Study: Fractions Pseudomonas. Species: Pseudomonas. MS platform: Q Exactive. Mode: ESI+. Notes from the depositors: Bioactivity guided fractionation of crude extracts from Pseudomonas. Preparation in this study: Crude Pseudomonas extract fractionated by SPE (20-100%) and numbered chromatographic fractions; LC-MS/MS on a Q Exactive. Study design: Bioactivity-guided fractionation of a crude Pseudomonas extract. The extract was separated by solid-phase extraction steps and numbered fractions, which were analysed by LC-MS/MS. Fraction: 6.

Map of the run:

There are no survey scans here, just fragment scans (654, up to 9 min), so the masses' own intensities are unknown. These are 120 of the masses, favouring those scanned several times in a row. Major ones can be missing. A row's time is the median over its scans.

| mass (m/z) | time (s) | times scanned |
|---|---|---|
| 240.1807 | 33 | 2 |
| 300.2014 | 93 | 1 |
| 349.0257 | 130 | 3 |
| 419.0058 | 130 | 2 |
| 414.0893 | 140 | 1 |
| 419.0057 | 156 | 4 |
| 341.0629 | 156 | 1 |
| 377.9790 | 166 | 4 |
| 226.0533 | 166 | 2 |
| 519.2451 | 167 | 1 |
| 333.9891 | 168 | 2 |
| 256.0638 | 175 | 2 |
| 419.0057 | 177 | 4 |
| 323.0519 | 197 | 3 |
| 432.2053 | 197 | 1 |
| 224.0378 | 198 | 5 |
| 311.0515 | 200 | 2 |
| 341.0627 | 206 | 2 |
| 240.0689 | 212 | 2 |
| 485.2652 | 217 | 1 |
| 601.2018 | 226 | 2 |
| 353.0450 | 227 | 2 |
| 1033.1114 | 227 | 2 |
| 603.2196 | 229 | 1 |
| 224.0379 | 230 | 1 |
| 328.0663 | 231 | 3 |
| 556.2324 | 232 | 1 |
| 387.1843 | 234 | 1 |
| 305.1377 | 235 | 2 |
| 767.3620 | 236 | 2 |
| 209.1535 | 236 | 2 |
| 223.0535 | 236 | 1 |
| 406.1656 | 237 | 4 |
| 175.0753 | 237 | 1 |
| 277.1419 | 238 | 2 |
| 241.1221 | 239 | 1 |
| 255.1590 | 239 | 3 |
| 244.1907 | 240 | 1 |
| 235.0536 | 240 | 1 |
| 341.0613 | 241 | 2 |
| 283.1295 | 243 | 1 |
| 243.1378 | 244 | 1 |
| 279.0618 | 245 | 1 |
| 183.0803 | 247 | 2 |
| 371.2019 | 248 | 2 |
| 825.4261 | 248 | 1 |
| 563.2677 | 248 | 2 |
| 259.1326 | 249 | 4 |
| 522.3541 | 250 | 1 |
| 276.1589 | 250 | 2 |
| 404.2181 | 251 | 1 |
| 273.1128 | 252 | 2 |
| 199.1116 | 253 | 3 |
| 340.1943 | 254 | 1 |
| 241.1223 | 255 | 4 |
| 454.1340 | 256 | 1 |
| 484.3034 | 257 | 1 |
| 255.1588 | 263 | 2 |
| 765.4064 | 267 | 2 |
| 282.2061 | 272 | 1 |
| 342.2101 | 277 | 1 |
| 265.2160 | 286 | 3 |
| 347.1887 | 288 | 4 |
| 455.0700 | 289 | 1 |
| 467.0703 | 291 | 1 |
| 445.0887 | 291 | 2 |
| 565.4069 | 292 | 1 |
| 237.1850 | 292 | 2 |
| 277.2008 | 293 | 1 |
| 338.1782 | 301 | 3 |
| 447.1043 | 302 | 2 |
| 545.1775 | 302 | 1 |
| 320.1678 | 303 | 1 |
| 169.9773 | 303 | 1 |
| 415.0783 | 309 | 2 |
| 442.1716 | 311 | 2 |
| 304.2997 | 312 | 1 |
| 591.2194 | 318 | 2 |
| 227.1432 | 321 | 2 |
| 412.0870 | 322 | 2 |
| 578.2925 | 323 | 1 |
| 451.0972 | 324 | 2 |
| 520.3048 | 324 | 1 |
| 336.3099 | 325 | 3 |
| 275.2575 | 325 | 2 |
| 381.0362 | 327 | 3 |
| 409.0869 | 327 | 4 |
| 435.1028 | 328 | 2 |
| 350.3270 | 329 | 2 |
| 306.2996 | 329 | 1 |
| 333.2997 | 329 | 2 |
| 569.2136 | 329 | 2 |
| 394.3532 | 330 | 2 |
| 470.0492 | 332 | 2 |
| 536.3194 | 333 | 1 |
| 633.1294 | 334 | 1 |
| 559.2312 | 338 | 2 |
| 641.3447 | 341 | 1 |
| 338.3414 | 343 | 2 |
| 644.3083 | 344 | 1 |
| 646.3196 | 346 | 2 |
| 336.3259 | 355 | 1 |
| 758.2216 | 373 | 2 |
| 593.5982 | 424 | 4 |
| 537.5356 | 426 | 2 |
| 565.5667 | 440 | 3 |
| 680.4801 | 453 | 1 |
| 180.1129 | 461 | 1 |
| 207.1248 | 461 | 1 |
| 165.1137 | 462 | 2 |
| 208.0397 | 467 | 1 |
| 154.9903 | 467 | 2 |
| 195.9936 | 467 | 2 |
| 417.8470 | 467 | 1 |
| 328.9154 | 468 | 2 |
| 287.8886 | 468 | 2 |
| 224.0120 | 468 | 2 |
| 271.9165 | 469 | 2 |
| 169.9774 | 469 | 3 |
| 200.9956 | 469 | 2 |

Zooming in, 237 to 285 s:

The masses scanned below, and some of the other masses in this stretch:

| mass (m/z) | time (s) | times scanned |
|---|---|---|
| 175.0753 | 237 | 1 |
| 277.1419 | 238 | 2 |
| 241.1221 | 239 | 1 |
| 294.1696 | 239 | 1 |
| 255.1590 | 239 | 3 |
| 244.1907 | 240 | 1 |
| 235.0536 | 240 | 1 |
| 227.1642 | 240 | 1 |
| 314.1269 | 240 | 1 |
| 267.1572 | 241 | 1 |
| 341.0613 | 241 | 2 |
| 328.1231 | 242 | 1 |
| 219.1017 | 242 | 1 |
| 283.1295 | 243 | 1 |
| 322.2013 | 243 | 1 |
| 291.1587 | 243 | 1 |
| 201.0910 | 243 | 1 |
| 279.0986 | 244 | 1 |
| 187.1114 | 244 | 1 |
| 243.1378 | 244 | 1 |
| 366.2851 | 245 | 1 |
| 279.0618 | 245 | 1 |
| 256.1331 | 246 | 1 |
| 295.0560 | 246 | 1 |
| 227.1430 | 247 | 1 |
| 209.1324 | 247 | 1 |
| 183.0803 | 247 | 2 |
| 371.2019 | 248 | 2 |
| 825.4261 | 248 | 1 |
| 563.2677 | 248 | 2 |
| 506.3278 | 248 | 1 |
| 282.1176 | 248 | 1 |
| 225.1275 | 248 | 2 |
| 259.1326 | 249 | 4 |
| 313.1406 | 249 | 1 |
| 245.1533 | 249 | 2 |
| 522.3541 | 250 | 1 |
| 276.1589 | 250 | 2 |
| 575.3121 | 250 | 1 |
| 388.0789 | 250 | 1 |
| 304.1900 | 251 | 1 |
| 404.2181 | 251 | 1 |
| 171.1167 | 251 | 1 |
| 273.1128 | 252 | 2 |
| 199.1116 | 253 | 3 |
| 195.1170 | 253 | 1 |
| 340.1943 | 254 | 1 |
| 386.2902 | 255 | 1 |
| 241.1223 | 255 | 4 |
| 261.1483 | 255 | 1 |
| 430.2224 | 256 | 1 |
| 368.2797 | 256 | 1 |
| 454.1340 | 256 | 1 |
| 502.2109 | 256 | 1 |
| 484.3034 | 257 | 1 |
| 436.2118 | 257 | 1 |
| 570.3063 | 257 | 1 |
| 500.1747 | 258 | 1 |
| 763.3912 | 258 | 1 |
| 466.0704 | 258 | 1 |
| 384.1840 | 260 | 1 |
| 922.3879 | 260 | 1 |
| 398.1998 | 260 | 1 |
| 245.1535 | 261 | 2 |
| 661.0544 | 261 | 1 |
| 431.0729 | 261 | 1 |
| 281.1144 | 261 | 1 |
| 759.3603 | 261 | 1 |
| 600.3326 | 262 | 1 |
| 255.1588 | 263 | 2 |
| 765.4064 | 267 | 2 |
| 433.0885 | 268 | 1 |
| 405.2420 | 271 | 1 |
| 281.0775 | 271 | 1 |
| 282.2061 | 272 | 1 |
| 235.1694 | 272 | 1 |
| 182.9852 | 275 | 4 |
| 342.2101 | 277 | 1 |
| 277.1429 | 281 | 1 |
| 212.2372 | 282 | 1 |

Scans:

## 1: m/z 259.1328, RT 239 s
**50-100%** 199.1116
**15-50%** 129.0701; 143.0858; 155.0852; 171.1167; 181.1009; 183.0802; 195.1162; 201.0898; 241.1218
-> Composition C16H19O3+; not identified further. Estimated probability 0.99.
Peak formulas, by exact mass: 129.0701 = C10H9+ (loss of C6H10O3); 143.0858 = C11H11+ (loss of C5H8O3); 155.0852 = C12H11+ (loss of C4H8O3); 171.1167 = C13H15+ (loss of C3H4O3); 181.1009 = C14H13+ (loss of C2H6O3); 183.0802 = C13H11O+ (loss of C3H8O2); 195.1162 = C15H15+ (loss of CH2O2 + H2O); 199.1116 = C14H15O+ (loss of C2H4O2); 201.0898 = C13H13O2+ (loss of C3H6O); 241.1218 = C16H17O2+ (loss of H2O)

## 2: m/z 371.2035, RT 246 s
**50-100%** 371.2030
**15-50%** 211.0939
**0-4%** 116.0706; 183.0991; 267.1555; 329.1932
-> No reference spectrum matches. Candidate ion formulas, none certain: C17H32NaO7+, score 0.38.

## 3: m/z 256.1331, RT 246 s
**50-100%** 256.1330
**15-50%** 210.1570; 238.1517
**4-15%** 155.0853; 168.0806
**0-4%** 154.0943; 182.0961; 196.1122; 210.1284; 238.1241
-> Composition C16H18NO2+; not identified further.

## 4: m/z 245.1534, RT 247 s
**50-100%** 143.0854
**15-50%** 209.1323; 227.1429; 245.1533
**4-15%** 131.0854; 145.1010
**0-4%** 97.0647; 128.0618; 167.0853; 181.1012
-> Composition C16H21O2+; not identified further. Estimated probability 1.00.
Peak formulas, by exact mass: 131.0854 = C10H11+ (loss of C6H10O2); 143.0854 = C11H11+ (loss of C5H10O2); 145.1010 = C11H13+ (loss of C5H8O2); 209.1323 = C16H17+ (loss of 2 H2O); 227.1429 = C16H19O+ (loss of H2O); 245.1533 = C16H21O2+ precursor

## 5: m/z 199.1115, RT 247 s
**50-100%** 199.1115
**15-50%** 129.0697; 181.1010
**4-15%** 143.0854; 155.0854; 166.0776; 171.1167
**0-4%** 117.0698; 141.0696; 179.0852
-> Composition C14H15O+; not identified further. Estimated probability 1.00.
Peak formulas, by exact mass: 117.0698 = C9H9+ (loss of C5H6O); 129.0697 = C10H9+ (loss of C4H6O); 141.0696 = C11H9+ (loss of C3H6O); 143.0854 = C11H11+ (loss of C3H4O); 155.0854 = C12H11+ (loss of C2H4O); 166.0776 = C13H10+•; 171.1167 = C13H15+ (loss of CO); 181.1010 = C14H13+ (loss of H2O); 199.1115 = C14H15O+ precursor

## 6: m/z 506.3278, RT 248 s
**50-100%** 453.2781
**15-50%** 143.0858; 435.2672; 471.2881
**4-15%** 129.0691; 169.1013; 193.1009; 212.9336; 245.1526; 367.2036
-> Tentative composition C32H44NO4+. Estimated probability 0.69.
Peak formulas, by exact mass: 129.0691 = C10H9+; 143.0858 = C11H11+; 169.1013 = C13H13+; 193.1009 = C15H13+; 245.1526 = C16H21O2+; 435.2672 = C32H35O+; 453.2781 = C32H37O2+ (loss of 2 H2O + NH3); 471.2881 = C32H39O3+ (loss of H2O + NH3)

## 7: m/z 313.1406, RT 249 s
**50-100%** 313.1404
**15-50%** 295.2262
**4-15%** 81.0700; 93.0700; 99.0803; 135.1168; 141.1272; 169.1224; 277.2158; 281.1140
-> Composition C17H22NaO4+; not identified further. This ion alone may not settle the call. Estimated probability 0.94.
Peak formulas, by exact mass: 81.0700 = C6H9+; 93.0700 = C7H9+; 99.0803 = C6H11O+; 135.1168 = C10H15+ (loss of C7H7NaO4); 141.1272 = C9H17O+ (loss of C8H5NaO3); 169.1224 = C10H17O2+ (loss of C7H5NaO2); 281.1140 = C16H18NaO3+ (loss of CH4O); 313.1404 = C17H22NaO4+ precursor

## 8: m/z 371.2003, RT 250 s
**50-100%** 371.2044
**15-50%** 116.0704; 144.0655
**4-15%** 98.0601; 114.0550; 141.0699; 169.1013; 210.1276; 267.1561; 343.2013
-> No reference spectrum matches. Candidate ion formulas, none certain: C18H31N2O4S+, score 0.12. Small ions: 169.1013 C13H13+, 144.0655 C6H10NO3+, 141.0699 C11H9+, 116.0704 C5H10NO2+, 114.0550 C5H8NO2+, 98.0601 C5H8NO+.

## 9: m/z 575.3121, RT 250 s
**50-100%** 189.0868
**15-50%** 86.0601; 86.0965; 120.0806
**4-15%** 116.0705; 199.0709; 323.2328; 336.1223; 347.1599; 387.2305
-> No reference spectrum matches. Candidate ion formulas, none certain: C34H43N2O6+, score 0.22. Small ions: 120.0806 C8H10N+, 116.0705 C5H10NO2+, 86.0965 C5H12N+, 86.0601 C4H8NO+. Often a marker: 120.0806 (phenylalanine immonium), 86.0965 (leucine or isoleucine immonium); isomers are possible.

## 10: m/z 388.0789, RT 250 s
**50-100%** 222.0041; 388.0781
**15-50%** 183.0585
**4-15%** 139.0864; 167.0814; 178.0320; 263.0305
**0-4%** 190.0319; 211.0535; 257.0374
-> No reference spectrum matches. Candidate ion formulas, none certain: C18H18N3O3S2+, score 0.53; C15H19FN3O4S2+, score 0.42. If right, neutral C18H17N3O3S2, [M+H]+. If C18H18N3O3S2+: peaks explained: 263.0305 C12H11N2OS2+, 257.0374 C13H9N2O2S+, 222.0041 C10H8NOS2+, 190.0319 C10H8NOS+, 183.0585 C8H11N2OS+, 178.0320 C9H8NOS+, 167.0814 C8H11N2O2+, 139.0864 C7H11N2O+.

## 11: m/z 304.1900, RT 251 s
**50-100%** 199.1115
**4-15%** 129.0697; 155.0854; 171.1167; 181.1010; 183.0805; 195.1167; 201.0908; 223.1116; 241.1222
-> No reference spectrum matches. Candidate ion formulas, none certain: C18H26NO3+, score 0.83. If right, neutral C18H25NO3, [M+H]+. If C18H26NO3+: peaks explained: 241.1222 C16H17O2+, 223.1116 C16H15O+, 201.0908 C13H13O2+, 199.1115 C14H15O+, 195.1167 C15H15+, 171.1167 C13H15+, 155.0854 C12H11+, 129.0697 C10H9+.

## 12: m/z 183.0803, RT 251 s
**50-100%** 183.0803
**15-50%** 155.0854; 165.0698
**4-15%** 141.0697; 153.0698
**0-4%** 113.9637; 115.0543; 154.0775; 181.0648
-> Composition C13H11O+; not identified further. Estimated probability 1.00.
Peak formulas, by exact mass: 141.0697 = C11H9+ (loss of C2H2O); 153.0698 = C12H9+ (loss of CH2O); 155.0854 = C12H11+ (loss of CO); 165.0698 = C13H9+ (loss of H2O); 183.0803 = C13H11O+ precursor

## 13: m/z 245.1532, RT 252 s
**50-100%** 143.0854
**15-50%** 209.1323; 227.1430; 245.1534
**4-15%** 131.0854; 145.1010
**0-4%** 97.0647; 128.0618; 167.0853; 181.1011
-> Composition C16H21O2+; not identified further. Estimated probability 1.00.
Peak formulas, by exact mass: 131.0854 = C10H11+ (loss of C6H10O2); 143.0854 = C11H11+ (loss of C5H10O2); 145.1010 = C11H13+ (loss of C5H8O2); 209.1323 = C16H17+ (loss of 2 H2O); 227.1430 = C16H19O+ (loss of H2O); 245.1534 = C16H21O2+ precursor

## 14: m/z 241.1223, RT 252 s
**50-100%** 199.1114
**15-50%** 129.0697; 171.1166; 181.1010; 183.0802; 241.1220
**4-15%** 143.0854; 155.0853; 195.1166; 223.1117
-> Composition C16H17O2+; not identified further. Estimated probability 1.00.
Peak formulas, by exact mass: 129.0697 = C10H9+ (loss of C6H8O2); 143.0854 = C11H11+ (loss of C5H6O2); 155.0853 = C12H11+ (loss of C4H6O2); 171.1166 = C13H15+ (loss of C3H2O2); 181.1010 = C14H13+ (loss of C2H4O2); 183.0802 = C13H11O+ (loss of C3H6O); 195.1166 = C15H15+ (loss of CH2O2); 199.1114 = C14H15O+ (loss of C2H2O); 223.1117 = C16H15O+ (loss of H2O); 241.1220 = C16H17O2+ precursor

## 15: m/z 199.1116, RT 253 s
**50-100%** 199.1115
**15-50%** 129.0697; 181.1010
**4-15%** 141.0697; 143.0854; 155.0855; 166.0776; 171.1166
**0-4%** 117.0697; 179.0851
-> Composition C14H15O+; not identified further. Estimated probability 1.00.
Peak formulas, by exact mass: 117.0697 = C9H9+ (loss of C5H6O); 129.0697 = C10H9+ (loss of C4H6O); 141.0697 = C11H9+ (loss of C3H6O); 143.0854 = C11H11+ (loss of C3H4O); 155.0855 = C12H11+ (loss of C2H4O); 166.0776 = C13H10+•; 171.1166 = C13H15+ (loss of CO); 181.1010 = C14H13+ (loss of H2O); 199.1115 = C14H15O+ precursor

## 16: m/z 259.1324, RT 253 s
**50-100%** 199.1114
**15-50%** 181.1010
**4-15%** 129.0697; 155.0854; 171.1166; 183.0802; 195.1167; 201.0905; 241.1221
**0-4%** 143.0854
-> Likely formula C16H18O3 ([M+H]+, ion C16H19O3+). Estimated probability 0.75.
Peak formulas, by exact mass: 129.0697 = C10H9+ (loss of C6H10O3); 155.0854 = C12H11+ (loss of C4H8O3); 171.1166 = C13H15+ (loss of C3H4O3); 181.1010 = C14H13+ (loss of C2H6O3); 183.0802 = C13H11O+ (loss of C3H8O2); 195.1167 = C15H15+ (loss of CH2O2 + H2O); 199.1114 = C14H15O+ (loss of C2H4O2); 201.0905 = C13H13O2+ (loss of C3H6O); 241.1221 = C16H17O2+ (loss of H2O)

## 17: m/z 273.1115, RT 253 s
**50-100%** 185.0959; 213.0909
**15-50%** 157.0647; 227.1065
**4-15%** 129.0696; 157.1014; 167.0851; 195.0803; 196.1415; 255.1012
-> Composition C16H17O4+; not identified further. Estimated probability 1.00.
Peak formulas, by exact mass: 129.0696 = C10H9+ (loss of C6H8O4); 157.0647 = C11H9O+ (loss of C5H8O3); 157.1014 = C12H13+ (loss of C4H4O4); 167.0851 = C13H11+ (loss of C3H6O4); 185.0959 = C13H13O+ (loss of C3H4O3); 195.0803 = C14H11O+ (loss of C2H6O3); 213.0909 = C14H13O2+ (loss of C2H4O2); 227.1065 = C15H15O2+ (loss of CH2O2); 255.1012 = C16H15O3+ (loss of H2O)

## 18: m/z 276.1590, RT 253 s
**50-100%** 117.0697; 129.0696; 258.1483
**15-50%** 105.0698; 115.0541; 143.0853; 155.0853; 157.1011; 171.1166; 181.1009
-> Appears at about the same time as scan 16, and the two masses fit one molecule, C16H18O3, as [M+H]+ there and [M+NH4]+ here. The ion is then C16H22NO3+.
Peak formulas, by exact mass: 105.0698 = C8H9+ (loss of C8H13NO3); 115.0541 = C9H7+ (loss of C7H15NO3); 117.0697 = C9H9+ (loss of C7H13NO3); 129.0696 = C10H9+ (loss of C6H13NO3); 143.0853 = C11H11+ (loss of C5H11NO3); 155.0853 = C12H11+ (loss of C4H11NO3); 157.1011 = C12H13+ (loss of C4H9NO3); 171.1166 = C13H15+ (loss of C3H7NO3); 181.1009 = C14H13+; 258.1483 = C16H20NO2+ (loss of H2O)

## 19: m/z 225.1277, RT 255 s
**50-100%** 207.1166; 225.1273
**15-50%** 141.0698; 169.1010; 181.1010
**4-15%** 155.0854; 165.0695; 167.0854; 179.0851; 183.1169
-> Composition C16H17O+; not identified further. Estimated probability 0.99.
Peak formulas, by exact mass: 141.0698 = C11H9+ (loss of C5H8O); 155.0854 = C12H11+ (loss of C4H6O); 165.0695 = C13H9+ (loss of C3H8O); 167.0854 = C13H11+ (loss of C3H6O); 169.1010 = C13H13+ (loss of C3H4O); 179.0851 = C14H11+ (loss of C2H6O); 181.1010 = C14H13+ (loss of C2H4O); 183.1169 = C14H15+ (loss of C2H2O); 207.1166 = C16H15+ (loss of H2O); 225.1273 = C16H17O+ precursor

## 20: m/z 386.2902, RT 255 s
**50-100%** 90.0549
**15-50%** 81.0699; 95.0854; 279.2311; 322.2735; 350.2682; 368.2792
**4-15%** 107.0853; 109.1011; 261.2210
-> Tentatively the lipid FA 18:1;O2 amide of alanine (C21H39NO5, [M+H]+). Estimated probability 0.58.
Peak formulas, by exact mass: 81.0699 = C6H9+; 90.0549 = C3H8NO2+; 95.0854 = C7H11+; 107.0853 = C8H11+; 109.1011 = C8H13+; 261.2210 = C18H29O+; 279.2311 = C18H31O2+ (loss of C3H9NO3); 322.2735 = C20H36NO2+ (loss of CH2O2 + H2O); 350.2682 = C21H36NO3+ (loss of 2 H2O); 368.2792 = C21H38NO4+ (loss of H2O)

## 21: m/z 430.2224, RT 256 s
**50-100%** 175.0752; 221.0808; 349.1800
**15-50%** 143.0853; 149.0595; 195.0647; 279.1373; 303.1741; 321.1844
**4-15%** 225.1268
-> Tentative composition C24H32NO6+. Estimated probability 0.59.
Peak formulas, by exact mass: 143.0853 = C11H11+; 149.0595 = C9H9O2+; 175.0752 = C11H11O2+; 195.0647 = C10H11O4+; 221.0808 = C12H13O4+; 225.1268 = C16H17O+; 279.1373 = C19H19O2+ (loss of C5H13NO4); 303.1741 = C22H23O+; 321.1844 = C22H25O2+ (loss of C2H7NO4); 349.1800 = C23H25O3+

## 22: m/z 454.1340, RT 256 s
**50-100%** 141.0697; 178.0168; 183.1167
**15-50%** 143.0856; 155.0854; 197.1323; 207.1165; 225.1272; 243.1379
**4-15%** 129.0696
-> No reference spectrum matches. No confident formula. Small ions: 155.0854 C12H11+, 143.0856 C11H11+, 141.0697 C11H9+, 129.0696 C10H9+.

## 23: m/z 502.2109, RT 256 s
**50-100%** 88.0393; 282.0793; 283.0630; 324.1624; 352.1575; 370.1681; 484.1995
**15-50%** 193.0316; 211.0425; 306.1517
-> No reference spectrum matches. Candidate ion formulas, none certain: C23H36NO9S+, score 0.39. Losses from the precursor: H2O to 484.1995, C5H8O4 to 370.1681. Small ions: 88.0393 C3H6NO2+.

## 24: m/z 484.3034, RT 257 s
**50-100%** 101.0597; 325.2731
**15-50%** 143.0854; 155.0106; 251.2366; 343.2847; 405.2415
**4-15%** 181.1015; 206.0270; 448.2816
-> Tentative composition C22H47NO8P+. Estimated probability 0.82.
Peak formulas, by exact mass: 101.0597 = C5H9O2+; 143.0854 = C11H11+; 155.0106 = C3H8O5P+; 181.1015 = C14H13+; 251.2366 = C17H31O+; 325.2731 = C20H37O3+; 343.2847 = C20H39O4+ (loss of C2H8NO4P); 405.2415 = C20H38O6P+; 448.2816 = C22H43NO6P+ (loss of 2 H2O)

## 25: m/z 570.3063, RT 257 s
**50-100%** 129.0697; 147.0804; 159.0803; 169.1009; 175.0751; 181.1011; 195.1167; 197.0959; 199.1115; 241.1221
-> Likely formula C32H40O8 ([M+NH4]+, ion C32H44NO8+). Estimated probability 0.79.
Peak formulas, by exact mass: 129.0697 = C10H9+; 147.0804 = C10H11O+; 159.0803 = C11H11O+; 169.1009 = C13H13+; 175.0751 = C11H11O2+; 181.1011 = C14H13+; 195.1167 = C15H15+; 197.0959 = C14H13O+; 199.1115 = C14H15O+; 241.1221 = C16H17O2+

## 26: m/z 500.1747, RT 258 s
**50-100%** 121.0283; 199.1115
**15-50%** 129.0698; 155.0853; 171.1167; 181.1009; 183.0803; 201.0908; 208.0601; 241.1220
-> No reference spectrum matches. Candidate ion formulas, none certain: C22H30NO12+, score 0.40; C26H30NO7S+, score 0.10. Small ions: 171.1167 C13H15+, 155.0853 C12H11+, 129.0698 C10H9+.

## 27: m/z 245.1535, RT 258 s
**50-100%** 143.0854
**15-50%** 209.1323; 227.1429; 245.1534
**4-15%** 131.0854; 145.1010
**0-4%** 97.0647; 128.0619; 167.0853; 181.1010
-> Composition C16H21O2+; not identified further. Estimated probability 1.00.
Peak formulas, by exact mass: 131.0854 = C10H11+ (loss of C6H10O2); 143.0854 = C11H11+ (loss of C5H10O2); 145.1010 = C11H13+ (loss of C5H8O2); 209.1323 = C16H17+ (loss of 2 H2O); 227.1429 = C16H19O+ (loss of H2O); 245.1534 = C16H21O2+ precursor

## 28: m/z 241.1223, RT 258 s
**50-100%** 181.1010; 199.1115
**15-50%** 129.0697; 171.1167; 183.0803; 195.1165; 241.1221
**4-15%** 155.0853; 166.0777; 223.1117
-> Composition C16H17O2+; not identified further. Estimated probability 1.00.
Peak formulas, by exact mass: 129.0697 = C10H9+ (loss of C6H8O2); 155.0853 = C12H11+ (loss of C4H6O2); 171.1167 = C13H15+ (loss of C3H2O2); 181.1010 = C14H13+ (loss of C2H4O2); 183.0803 = C13H11O+ (loss of C3H6O); 195.1165 = C15H15+ (loss of CH2O2); 199.1115 = C14H15O+ (loss of C2H2O); 223.1117 = C16H15O+ (loss of H2O); 241.1221 = C16H17O2+ precursor

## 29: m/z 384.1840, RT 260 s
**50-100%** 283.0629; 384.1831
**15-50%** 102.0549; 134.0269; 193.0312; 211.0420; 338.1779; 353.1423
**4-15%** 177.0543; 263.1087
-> Tentative composition C19H30NO5S+. Estimated probability 0.65.
Peak formulas, by exact mass: 102.0549 = C4H8NO2+; 134.0269 = C4H8NO2S+; 177.0543 = C10H9O3+; 193.0312 = C10H9O2S+ (loss of C9H21NO3); 211.0420 = C10H11O3S+ (loss of C9H19NO2); 263.1087 = C15H19O2S+ (loss of C4H11NO3); 283.0629 = C13H15O5S+ (loss of C6H15N); 338.1779 = C18H28NO3S+ (loss of CH2O2); 353.1423 = C18H25O5S+ (loss of CH5N); 384.1831 = C19H30NO5S+ precursor

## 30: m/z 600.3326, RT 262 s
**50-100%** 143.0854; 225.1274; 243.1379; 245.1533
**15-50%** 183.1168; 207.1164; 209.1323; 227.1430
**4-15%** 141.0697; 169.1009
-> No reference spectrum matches. Candidate ion formulas, none certain: C37H46NO6+, score 0.41. Small ions: 169.1009 C13H13+, 143.0854 C11H11+, 141.0697 C11H9+.

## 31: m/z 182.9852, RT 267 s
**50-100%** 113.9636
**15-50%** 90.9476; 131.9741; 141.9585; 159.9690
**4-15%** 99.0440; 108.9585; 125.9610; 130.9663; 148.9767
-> Likely inorganic or metal-containing ion. Estimated probability 0.80.

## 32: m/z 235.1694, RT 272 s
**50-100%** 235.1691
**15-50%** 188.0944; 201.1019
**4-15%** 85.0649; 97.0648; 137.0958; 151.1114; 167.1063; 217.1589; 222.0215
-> Composition C15H23O2+; not identified further. Estimated probability 1.00.
Peak formulas, by exact mass: 85.0649 = C5H9O+ (loss of C10H14O); 97.0648 = C6H9O+ (loss of C9H14O); 137.0958 = C9H13O+ (loss of C6H10O); 151.1114 = C10H15O+ (loss of C5H8O); 167.1063 = C10H15O2+ (loss of C5H8); 217.1589 = C15H21O+ (loss of H2O); 235.1691 = C15H23O2+ precursor

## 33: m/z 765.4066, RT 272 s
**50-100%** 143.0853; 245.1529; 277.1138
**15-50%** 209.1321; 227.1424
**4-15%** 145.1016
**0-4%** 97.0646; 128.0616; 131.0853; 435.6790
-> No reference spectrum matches. No confident formula. Small ions: 145.1016 C11H13+, 143.0853 C11H11+.

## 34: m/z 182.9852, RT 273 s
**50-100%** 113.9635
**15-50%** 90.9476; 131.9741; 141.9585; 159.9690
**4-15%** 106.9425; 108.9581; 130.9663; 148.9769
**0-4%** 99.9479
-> Likely inorganic or metal-containing ion. Estimated probability 0.80.

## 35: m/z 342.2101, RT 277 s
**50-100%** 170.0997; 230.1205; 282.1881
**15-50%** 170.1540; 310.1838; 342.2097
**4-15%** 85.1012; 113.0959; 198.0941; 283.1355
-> Likely formula C18H31NO3S ([M+H]+, ion C18H32NO3S+). Estimated probability 0.86.
Peak formulas, by exact mass: 85.1012 = C6H13+; 113.0959 = C7H13O+; 170.0997 = C9H16NS+ (loss of C9H16O3); 170.1540 = C10H20NO+ (loss of C8H12O2S); 198.0941 = C10H16NOS+ (loss of C8H16O2); 230.1205 = C11H20NO2S+ (loss of C7H12O); 282.1881 = C16H28NOS+ (loss of C2H4O2); 283.1355 = C15H23O3S+ (loss of C3H9N); 310.1838 = C17H28NO2S+ (loss of CH4O); 342.2097 = C18H32NO3S+ precursor

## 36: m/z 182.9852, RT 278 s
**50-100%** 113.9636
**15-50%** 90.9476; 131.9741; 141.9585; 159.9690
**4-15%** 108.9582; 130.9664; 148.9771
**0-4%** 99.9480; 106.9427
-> Likely inorganic or metal-containing ion. Estimated probability 0.80.

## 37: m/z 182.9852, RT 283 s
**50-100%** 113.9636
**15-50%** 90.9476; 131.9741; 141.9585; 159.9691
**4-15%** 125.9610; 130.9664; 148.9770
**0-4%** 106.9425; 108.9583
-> Likely inorganic or metal-containing ion. Estimated probability 0.80.

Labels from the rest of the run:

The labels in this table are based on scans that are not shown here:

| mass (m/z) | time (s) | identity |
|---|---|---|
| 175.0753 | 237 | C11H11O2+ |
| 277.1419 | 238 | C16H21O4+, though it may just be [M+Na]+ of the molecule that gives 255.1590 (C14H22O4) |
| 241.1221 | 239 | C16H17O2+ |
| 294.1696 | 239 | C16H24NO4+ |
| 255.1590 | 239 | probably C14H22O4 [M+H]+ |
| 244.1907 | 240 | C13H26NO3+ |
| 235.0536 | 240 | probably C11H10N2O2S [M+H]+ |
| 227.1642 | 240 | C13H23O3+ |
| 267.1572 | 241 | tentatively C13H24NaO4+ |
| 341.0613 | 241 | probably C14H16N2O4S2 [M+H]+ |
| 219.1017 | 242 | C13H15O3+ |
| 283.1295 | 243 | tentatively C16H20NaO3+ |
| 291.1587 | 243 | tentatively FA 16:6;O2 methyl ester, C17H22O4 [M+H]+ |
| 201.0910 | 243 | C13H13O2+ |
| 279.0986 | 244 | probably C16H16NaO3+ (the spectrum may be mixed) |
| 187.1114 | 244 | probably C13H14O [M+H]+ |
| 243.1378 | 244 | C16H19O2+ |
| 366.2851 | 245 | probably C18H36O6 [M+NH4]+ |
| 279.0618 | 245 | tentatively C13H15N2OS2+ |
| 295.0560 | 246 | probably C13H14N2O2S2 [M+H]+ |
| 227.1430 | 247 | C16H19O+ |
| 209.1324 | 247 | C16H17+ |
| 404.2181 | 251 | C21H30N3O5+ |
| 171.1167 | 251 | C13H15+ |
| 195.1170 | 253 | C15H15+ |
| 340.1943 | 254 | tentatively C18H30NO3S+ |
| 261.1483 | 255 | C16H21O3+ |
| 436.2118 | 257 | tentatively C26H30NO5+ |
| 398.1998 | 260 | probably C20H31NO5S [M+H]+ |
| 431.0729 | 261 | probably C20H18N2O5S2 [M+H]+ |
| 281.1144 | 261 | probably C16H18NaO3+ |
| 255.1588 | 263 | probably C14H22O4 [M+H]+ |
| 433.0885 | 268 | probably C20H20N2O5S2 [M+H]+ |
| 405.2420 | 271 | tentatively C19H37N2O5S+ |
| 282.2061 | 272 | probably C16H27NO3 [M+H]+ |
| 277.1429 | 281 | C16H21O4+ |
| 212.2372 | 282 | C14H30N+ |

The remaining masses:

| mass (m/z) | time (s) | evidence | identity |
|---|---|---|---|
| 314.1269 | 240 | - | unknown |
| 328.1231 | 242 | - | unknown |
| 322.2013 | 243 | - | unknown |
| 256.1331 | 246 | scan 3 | probably C16H18NO2+ |
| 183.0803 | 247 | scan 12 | C13H11O+ |
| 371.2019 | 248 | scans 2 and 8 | unknown |
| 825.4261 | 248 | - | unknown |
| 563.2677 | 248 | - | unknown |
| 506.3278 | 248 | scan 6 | tentatively C32H44NO4+ |
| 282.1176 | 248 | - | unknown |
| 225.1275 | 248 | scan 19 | C16H17O+ |
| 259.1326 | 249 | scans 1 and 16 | probably C16H18O3 [M+H]+ |
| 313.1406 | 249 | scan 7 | probably C17H22NaO4+ |
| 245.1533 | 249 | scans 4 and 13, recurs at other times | C16H21O2+ (perhaps background, or a peak's tail) |
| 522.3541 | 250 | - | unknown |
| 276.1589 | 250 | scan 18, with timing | probably [M+NH4]+ of the molecule that gives 259.1326 (C16H18O3) |
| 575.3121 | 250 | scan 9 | unknown |
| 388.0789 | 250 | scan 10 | unknown |
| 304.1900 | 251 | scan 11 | unknown |
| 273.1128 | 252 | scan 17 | C16H17O4+ |
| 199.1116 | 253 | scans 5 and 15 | C14H15O+ |
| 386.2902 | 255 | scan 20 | tentatively FA 18:1;O2 amide of alanine, C21H39NO5 [M+H]+ |
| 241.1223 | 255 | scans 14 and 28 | C16H17O2+ |
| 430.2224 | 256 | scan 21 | tentatively C24H32NO6+ |
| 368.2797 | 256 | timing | probably [M+H-H2O]+ of the molecule that gives 386.2902 (tentatively FA 18:1;O2 amide of alanine) |
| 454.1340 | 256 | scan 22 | unknown |
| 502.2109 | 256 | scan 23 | unknown |
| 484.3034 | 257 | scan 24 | tentatively C22H47NO8P+ |
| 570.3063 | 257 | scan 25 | probably C32H40O8 [M+NH4]+ |
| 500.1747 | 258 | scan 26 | unknown |
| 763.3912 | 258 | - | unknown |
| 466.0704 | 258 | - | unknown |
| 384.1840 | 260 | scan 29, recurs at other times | tentatively C19H30NO5S+ (perhaps background, or a peak's tail) |
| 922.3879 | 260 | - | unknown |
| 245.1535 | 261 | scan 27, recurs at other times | C16H21O2+ (perhaps background, or a peak's tail) |
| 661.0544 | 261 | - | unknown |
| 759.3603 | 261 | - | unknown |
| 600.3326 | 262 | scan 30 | unknown |
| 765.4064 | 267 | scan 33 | unknown |
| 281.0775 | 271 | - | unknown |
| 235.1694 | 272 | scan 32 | C15H23O2+ |
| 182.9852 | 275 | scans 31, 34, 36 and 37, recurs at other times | probably an inorganic or metal-containing ion (perhaps background, or a peak's tail) |
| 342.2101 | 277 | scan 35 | probably C18H31NO3S [M+H]+ |

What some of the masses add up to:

- At 249 s, 2 masses probably come from one molecule, C16H18O3: 259.1326 [M+H]+ and 276.1589 [M+NH4]+.
- At 255 s, 2 masses probably come from one molecule, tentatively FA 18:1;O2 amide of alanine (C21H39NO5): 386.2902 [M+H]+ and 368.2797 [M+H-H2O]+.